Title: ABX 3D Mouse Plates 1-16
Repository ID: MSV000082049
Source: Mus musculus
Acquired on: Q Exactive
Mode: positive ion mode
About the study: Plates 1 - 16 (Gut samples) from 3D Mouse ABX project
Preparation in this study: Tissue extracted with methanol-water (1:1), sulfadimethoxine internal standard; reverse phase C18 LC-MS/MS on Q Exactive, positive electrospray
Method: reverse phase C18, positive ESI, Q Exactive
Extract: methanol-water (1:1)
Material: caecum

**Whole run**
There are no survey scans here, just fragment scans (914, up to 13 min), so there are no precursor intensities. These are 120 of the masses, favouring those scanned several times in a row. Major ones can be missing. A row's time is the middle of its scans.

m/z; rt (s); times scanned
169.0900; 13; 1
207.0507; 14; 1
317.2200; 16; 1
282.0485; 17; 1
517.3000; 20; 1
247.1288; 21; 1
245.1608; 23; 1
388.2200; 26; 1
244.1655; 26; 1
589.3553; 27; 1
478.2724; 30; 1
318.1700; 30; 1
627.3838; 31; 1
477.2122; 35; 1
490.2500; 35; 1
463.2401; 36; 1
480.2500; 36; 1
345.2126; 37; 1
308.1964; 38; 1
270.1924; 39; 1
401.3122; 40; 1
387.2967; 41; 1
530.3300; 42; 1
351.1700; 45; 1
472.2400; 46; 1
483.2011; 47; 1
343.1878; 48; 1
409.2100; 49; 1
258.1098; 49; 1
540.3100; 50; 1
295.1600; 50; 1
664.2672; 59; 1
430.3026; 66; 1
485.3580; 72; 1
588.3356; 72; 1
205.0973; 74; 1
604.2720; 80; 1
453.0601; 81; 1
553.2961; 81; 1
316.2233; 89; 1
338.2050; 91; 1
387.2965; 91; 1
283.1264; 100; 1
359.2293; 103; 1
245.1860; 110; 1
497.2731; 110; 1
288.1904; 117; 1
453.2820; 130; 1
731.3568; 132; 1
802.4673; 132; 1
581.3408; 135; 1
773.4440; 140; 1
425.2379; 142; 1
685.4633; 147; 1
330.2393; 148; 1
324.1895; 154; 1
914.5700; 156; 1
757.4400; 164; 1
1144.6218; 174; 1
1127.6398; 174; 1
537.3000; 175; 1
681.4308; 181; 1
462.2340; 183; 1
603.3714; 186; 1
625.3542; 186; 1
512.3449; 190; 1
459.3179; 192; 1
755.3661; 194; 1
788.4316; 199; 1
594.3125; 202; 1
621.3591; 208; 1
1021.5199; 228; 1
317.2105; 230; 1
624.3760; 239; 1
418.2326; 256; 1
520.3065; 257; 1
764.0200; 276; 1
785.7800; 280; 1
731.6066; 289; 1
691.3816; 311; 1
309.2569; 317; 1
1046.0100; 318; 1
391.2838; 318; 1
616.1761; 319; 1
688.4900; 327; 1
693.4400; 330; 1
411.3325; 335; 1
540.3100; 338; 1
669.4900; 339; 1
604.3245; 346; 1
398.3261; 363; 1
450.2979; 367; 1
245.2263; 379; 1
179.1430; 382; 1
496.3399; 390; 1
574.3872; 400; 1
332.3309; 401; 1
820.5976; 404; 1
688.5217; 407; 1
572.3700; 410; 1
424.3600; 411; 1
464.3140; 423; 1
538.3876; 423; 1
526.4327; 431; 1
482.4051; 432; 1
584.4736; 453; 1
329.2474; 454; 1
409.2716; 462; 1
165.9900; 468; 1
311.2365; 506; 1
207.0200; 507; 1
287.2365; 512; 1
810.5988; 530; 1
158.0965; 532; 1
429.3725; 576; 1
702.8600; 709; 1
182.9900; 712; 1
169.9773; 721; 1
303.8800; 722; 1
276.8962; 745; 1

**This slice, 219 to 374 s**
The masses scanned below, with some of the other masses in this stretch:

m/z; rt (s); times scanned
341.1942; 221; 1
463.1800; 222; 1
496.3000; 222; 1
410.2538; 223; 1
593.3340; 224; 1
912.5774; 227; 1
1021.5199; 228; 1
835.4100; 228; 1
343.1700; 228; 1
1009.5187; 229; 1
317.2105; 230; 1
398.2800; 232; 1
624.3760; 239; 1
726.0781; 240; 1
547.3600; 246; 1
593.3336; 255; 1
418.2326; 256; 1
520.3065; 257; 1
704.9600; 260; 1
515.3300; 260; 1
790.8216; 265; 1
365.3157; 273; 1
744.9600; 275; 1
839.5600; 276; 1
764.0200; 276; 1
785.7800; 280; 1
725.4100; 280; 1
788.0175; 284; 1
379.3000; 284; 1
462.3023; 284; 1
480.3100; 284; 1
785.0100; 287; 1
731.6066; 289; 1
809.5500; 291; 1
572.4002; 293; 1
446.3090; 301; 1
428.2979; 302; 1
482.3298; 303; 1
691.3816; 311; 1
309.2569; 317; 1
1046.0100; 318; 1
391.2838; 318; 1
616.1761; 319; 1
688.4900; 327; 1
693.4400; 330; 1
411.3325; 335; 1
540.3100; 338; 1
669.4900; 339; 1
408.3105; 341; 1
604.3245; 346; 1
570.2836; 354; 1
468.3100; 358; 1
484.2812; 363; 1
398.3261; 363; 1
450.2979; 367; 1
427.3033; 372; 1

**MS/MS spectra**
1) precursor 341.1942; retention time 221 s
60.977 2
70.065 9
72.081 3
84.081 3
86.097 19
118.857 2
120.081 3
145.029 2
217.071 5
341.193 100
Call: By mass alone: 120.081 C8H10N+, 86.097 C5H12N+, 84.081 C5H10N+, 72.081 C4H10N+, 70.065 C4H8N+.

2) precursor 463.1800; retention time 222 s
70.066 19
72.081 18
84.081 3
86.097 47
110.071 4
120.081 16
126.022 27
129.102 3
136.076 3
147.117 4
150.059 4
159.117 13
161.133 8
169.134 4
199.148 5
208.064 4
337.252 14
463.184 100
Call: By mass alone: 169.134 C9H17N2O+, 161.133 C12H17+, 159.117 C12H15+, 147.117 C11H15+, 136.076 C8H10NO+, 120.081 C8H10N+, 110.071 C5H8N3+, 86.097 C5H12N+, 84.081 C5H10N+, 72.081 C4H10N+, 70.066 C4H8N+. Tentative formulas, best first: C25H27N4O3S+, score 0.36.

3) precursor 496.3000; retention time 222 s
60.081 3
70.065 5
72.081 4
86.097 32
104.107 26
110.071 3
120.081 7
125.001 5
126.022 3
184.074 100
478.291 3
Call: Likely formula C23H46NO8P ([M+H]+, ion C23H47NO8P+). (p = 0.93).
Fragment ions: 70.065: C4H8N+; 86.097: C5H12N+; 104.107: C5H14NO+; 120.081: C8H10N+; 125.001: C2H6O4P+; 184.074: C5H15NO4P+

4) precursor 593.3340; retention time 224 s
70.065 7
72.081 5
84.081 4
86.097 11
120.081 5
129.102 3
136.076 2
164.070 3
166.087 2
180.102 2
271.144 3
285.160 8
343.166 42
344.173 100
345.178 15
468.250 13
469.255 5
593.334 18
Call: Likely formula C33H44N4O6 ([M+H]+, ion C33H45N4O6+). (p = 0.74). Likely class: Tetrapyrroles and derivatives.
Candidates for C33H44N4O6 [M+H]+, with the chance of each: 16% CCC1=C(C)C(Cc2[nH]c(C=C3N=C(CC4NC(=O)C(C)C4CC)C(C)=C3CCC(=O)O)c(CCC(=O)O)c2C)NC1=O (in silico); 84% other
Fragment ions: 70.065: C4H8N+; 72.081: C4H10N+; 84.081: C5H10N+; 86.097: C5H12N+; 120.081: C8H10N+; 285.160: C17H21N2O2+; 343.166: C19H23N2O4+; 344.173: C19H24N2O4+•; 468.250: C26H34N3O5+; 593.334: precursor

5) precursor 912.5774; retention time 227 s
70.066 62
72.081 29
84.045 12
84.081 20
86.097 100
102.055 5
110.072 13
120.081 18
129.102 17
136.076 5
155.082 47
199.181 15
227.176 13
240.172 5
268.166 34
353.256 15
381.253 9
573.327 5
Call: By mass alone: 155.082 C7H11N2O2+, 136.076 C8H10NO+, 120.081 C8H10N+, 110.072 C5H8N3+, 86.097 C5H12N+, 84.081 C5H10N+, 84.045 C4H6NO+, 72.081 C4H10N+, 70.066 C4H8N+.

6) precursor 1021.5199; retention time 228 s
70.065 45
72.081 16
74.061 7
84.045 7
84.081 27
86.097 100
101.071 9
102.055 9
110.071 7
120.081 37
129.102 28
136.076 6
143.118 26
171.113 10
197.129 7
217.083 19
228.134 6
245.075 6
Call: Ion formula probably C46H73N10O16+. (p = 0.69).
Fragment ions: 70.065: C4H8N+; 72.081: C4H10N+; 74.061: C3H8NO+; 84.045: C4H6NO+; 84.081: C5H10N+; 86.097: C5H12N+; 101.071: C4H9N2O+; 102.055: C4H8NO2+; 110.071: C5H8N3+; 120.081: C8H10N+; 136.076: C8H10NO+; 143.118: C7H15N2O+; 171.113: C8H15N2O2+; 197.129: C10H17N2O2+; 228.134: C10H18N3O3+

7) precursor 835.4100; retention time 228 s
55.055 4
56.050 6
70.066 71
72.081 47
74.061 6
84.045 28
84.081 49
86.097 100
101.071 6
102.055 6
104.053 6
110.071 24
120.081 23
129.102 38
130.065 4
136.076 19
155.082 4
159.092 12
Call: By mass alone: 159.092 C10H11N2+, 136.076 C8H10NO+, 120.081 C8H10N+, 110.071 C5H8N3+, 102.055 C4H8NO2+, 101.071 C4H9N2O+, 86.097 C5H12N+, 84.081 C5H10N+, 84.045 C4H6NO+, 74.061 C3H8NO+, 72.081 C4H10N+, 70.066 C4H8N+, 56.050 C3H6N+.

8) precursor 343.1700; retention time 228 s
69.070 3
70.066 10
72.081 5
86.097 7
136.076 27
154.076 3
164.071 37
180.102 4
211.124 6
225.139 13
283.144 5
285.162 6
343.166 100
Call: By mass alone: 136.076 C8H10NO+, 86.097 C5H12N+, 72.081 C4H10N+, 70.066 C4H8N+, 69.070 C5H9+.

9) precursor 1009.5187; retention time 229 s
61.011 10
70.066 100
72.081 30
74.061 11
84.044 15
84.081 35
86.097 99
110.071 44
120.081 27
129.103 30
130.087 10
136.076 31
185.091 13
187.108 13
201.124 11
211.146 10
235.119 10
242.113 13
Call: By mass alone: 136.076 C8H10NO+, 130.087 C6H12NO2+, 120.081 C8H10N+, 110.071 C5H8N3+, 86.097 C5H12N+, 84.081 C5H10N+, 84.044 C4H6NO+, 74.061 C3H8NO+, 72.081 C4H10N+, 70.066 C4H8N+.

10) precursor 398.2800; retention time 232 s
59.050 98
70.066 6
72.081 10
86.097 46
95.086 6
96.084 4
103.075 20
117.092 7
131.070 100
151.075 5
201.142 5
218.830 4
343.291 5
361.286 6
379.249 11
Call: By mass alone: 131.070 C6H11O3+, 117.092 C6H13O2+, 103.075 C5H11O2+, 95.086 C7H11+, 86.097 C5H12N+, 72.081 C4H10N+, 70.066 C4H8N+, 59.050 C3H7O+.

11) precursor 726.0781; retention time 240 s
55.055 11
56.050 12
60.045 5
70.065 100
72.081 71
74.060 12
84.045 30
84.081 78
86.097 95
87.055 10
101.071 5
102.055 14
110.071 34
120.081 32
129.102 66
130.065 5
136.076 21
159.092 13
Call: By mass alone: 159.092 C10H11N2+, 130.065 C9H8N+, 120.081 C8H10N+, 110.071 C5H8N3+, 102.055 C4H8NO2+, 101.071 C4H9N2O+, 87.055 C3H7N2O+, 86.097 C5H12N+, 84.081 C5H10N+, 84.045 C4H6NO+, 74.060 C3H8NO+, 72.081 C4H10N+, 70.065 C4H8N+, 60.045 C2H6NO+, 56.050 C3H6N+, 55.055 C4H7+.

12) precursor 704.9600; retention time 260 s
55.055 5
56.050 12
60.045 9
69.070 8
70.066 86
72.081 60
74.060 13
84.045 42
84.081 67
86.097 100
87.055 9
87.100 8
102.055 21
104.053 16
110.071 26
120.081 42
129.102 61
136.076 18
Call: By mass alone: 136.076 C8H10NO+, 120.081 C8H10N+, 110.071 C5H8N3+, 102.055 C4H8NO2+, 87.055 C3H7N2O+, 86.097 C5H12N+, 84.081 C5H10N+, 84.045 C4H6NO+, 74.060 C3H8NO+, 72.081 C4H10N+, 70.066 C4H8N+, 69.070 C5H9+, 60.045 C2H6NO+, 56.050 C3H6N+.

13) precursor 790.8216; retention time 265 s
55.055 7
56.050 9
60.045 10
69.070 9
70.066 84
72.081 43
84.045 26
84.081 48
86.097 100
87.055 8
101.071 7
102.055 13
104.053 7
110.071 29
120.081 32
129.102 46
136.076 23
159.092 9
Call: By mass alone: 159.092 C10H11N2+, 136.076 C8H10NO+, 120.081 C8H10N+, 110.071 C5H8N3+, 102.055 C4H8NO2+, 101.071 C4H9N2O+, 87.055 C3H7N2O+, 86.097 C5H12N+, 84.081 C5H10N+, 84.045 C4H6NO+, 72.081 C4H10N+, 70.066 C4H8N+, 69.070 C5H9+, 60.045 C2H6NO+, 56.050 C3H6N+, 55.055 C4H7+.

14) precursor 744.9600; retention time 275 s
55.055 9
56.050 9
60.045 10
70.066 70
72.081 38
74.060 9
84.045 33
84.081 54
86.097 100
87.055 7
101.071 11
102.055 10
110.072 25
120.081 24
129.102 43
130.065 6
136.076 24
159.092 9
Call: By mass alone: 159.092 C10H11N2+, 136.076 C8H10NO+, 130.065 C9H8N+, 120.081 C8H10N+, 110.072 C5H8N3+, 102.055 C4H8NO2+, 101.071 C4H9N2O+, 87.055 C3H7N2O+, 86.097 C5H12N+, 84.081 C5H10N+, 84.045 C4H6NO+, 74.060 C3H8NO+, 72.081 C4H10N+, 70.066 C4H8N+, 60.045 C2H6NO+, 56.050 C3H6N+, 55.055 C4H7+.

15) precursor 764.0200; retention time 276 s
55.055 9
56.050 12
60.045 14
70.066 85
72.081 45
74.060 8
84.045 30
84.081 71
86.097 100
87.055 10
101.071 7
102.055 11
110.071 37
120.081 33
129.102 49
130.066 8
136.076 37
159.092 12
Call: By mass alone: 159.092 C10H11N2+, 136.076 C8H10NO+, 130.066 C9H8N+, 120.081 C8H10N+, 110.071 C5H8N3+, 102.055 C4H8NO2+, 101.071 C4H9N2O+, 87.055 C3H7N2O+, 86.097 C5H12N+, 84.081 C5H10N+, 84.045 C4H6NO+, 74.060 C3H8NO+, 72.081 C4H10N+, 70.066 C4H8N+, 60.045 C2H6NO+, 56.050 C3H6N+, 55.055 C4H7+.

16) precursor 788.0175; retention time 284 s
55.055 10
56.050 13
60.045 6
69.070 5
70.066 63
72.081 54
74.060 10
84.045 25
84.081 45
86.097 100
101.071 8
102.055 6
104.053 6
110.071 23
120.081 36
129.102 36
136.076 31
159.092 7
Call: By mass alone: 159.092 C10H11N2+, 136.076 C8H10NO+, 120.081 C8H10N+, 110.071 C5H8N3+, 102.055 C4H8NO2+, 101.071 C4H9N2O+, 86.097 C5H12N+, 84.081 C5H10N+, 84.045 C4H6NO+, 74.060 C3H8NO+, 72.081 C4H10N+, 70.066 C4H8N+, 69.070 C5H9+, 60.045 C2H6NO+, 56.050 C3H6N+, 55.055 C4H7+.

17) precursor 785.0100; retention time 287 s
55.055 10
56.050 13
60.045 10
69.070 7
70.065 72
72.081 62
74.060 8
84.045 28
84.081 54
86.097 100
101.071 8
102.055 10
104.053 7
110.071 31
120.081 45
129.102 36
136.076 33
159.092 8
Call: By mass alone: 159.092 C10H11N2+, 136.076 C8H10NO+, 120.081 C8H10N+, 110.071 C5H8N3+, 102.055 C4H8NO2+, 101.071 C4H9N2O+, 86.097 C5H12N+, 84.081 C5H10N+, 84.045 C4H6NO+, 74.060 C3H8NO+, 72.081 C4H10N+, 70.065 C4H8N+, 69.070 C5H9+, 60.045 C2H6NO+, 56.050 C3H6N+, 55.055 C4H7+.

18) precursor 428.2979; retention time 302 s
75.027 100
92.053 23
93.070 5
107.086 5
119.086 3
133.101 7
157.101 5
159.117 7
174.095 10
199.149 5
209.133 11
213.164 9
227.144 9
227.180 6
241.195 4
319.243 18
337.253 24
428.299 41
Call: Ion formula probably C27H42NOS+. (p = 0.51).
Fragment ions: 75.027: C3H7S+; 92.053: C3H10NS+; 93.070: C7H9+; 107.086: C8H11+; 133.101: C10H13+; 157.101: C12H13+; 159.117: C12H15+; 174.095: C8H16NOS+; 199.149: C15H19+; 209.133: C16H17+; 213.164: C16H21+; 227.144: C16H19O+; 227.180: C17H23+; 241.195: C18H25+; 319.243: C24H31+; 337.253: C24H33O+ (C3H9NS lost); 428.299: precursor

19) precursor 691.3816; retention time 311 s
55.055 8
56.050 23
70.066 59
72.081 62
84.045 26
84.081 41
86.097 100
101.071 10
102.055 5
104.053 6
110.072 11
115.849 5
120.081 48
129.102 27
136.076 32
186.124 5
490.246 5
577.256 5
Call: By mass alone: 136.076 C8H10NO+, 120.081 C8H10N+, 102.055 C4H8NO2+, 101.071 C4H9N2O+, 86.097 C5H12N+, 84.081 C5H10N+, 84.045 C4H6NO+, 72.081 C4H10N+, 70.066 C4H8N+, 56.050 C3H6N+, 55.055 C4H7+.

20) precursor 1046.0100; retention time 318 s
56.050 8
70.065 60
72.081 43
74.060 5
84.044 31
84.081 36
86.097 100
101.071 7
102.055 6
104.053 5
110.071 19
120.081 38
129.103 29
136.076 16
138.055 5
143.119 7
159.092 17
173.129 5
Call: By mass alone: 159.092 C10H11N2+, 143.119 C7H15N2O+, 138.055 C7H8NO2+, 136.076 C8H10NO+, 120.081 C8H10N+, 110.071 C5H8N3+, 102.055 C4H8NO2+, 101.071 C4H9N2O+, 86.097 C5H12N+, 84.081 C5H10N+, 84.044 C4H6NO+, 72.081 C4H10N+, 70.065 C4H8N+, 56.050 C3H6N+.

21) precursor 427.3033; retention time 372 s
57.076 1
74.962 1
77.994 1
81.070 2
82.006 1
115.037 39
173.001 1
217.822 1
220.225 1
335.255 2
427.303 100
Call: Likely formula C22H44O6 ([M+Na]+, ion C22H44NaO6+). (p = 0.94).
Fragment ions: 81.070: C6H9+; 115.037: C3H8NaO3+; 335.255: C19H36NaO3+ (C3H8O3 lost); 427.303: precursor

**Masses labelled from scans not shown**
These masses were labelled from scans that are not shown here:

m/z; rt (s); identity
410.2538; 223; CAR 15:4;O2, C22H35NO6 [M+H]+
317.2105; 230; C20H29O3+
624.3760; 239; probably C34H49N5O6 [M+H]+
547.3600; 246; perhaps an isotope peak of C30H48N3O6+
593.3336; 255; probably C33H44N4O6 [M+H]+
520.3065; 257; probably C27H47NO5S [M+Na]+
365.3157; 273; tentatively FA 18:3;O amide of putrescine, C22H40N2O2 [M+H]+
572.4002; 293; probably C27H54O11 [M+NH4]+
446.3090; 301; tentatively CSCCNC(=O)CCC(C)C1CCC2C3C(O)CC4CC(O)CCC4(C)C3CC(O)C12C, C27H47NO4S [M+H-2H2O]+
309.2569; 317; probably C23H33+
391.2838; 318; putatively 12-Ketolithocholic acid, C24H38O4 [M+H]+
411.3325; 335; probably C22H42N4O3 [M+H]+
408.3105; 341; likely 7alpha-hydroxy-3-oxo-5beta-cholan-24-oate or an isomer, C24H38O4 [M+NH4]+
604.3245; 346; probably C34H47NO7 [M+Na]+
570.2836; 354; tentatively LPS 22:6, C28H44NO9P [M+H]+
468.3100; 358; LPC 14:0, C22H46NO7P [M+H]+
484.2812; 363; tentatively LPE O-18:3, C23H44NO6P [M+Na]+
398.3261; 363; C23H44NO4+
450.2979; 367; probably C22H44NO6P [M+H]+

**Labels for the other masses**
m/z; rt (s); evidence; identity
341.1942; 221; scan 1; unassigned
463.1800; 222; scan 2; unassigned
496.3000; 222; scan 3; probably C23H46NO8P [M+H]+
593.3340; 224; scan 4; probably C33H44N4O6 [M+H]+
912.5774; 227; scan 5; unassigned
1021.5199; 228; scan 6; tentatively C46H73N10O16+
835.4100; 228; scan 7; unassigned
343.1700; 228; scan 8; unassigned
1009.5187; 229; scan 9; unassigned
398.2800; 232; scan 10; unassigned
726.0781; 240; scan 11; unassigned
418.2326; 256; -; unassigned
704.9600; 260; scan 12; unassigned
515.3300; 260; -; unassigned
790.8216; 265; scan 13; unassigned
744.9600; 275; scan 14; unassigned
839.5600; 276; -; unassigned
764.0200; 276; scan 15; unassigned
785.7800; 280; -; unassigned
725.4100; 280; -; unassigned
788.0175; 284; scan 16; unassigned
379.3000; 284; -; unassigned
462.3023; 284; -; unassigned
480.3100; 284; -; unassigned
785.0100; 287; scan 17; unassigned
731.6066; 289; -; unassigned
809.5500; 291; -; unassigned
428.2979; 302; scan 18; tentatively C27H42NOS+
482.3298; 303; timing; probably [M+H]+ of the molecule that gives 446.3090 (C27H47NO4S)
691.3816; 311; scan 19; unassigned
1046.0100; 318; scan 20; unassigned
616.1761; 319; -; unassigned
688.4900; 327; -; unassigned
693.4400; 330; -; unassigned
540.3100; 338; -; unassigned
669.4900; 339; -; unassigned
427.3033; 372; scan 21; probably C22H44O6 [M+Na]+

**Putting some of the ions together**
- At 301 s, 2 masses probably come from one molecule, tentatively CSCCNC(=O)CCC(C)C1CCC2C3C(O)CC4CC(O)CCC4(C)C3CC(O)C12C (C27H47NO4S): 446.3090 [M+H-2H2O]+ and 482.3298 [M+H]+.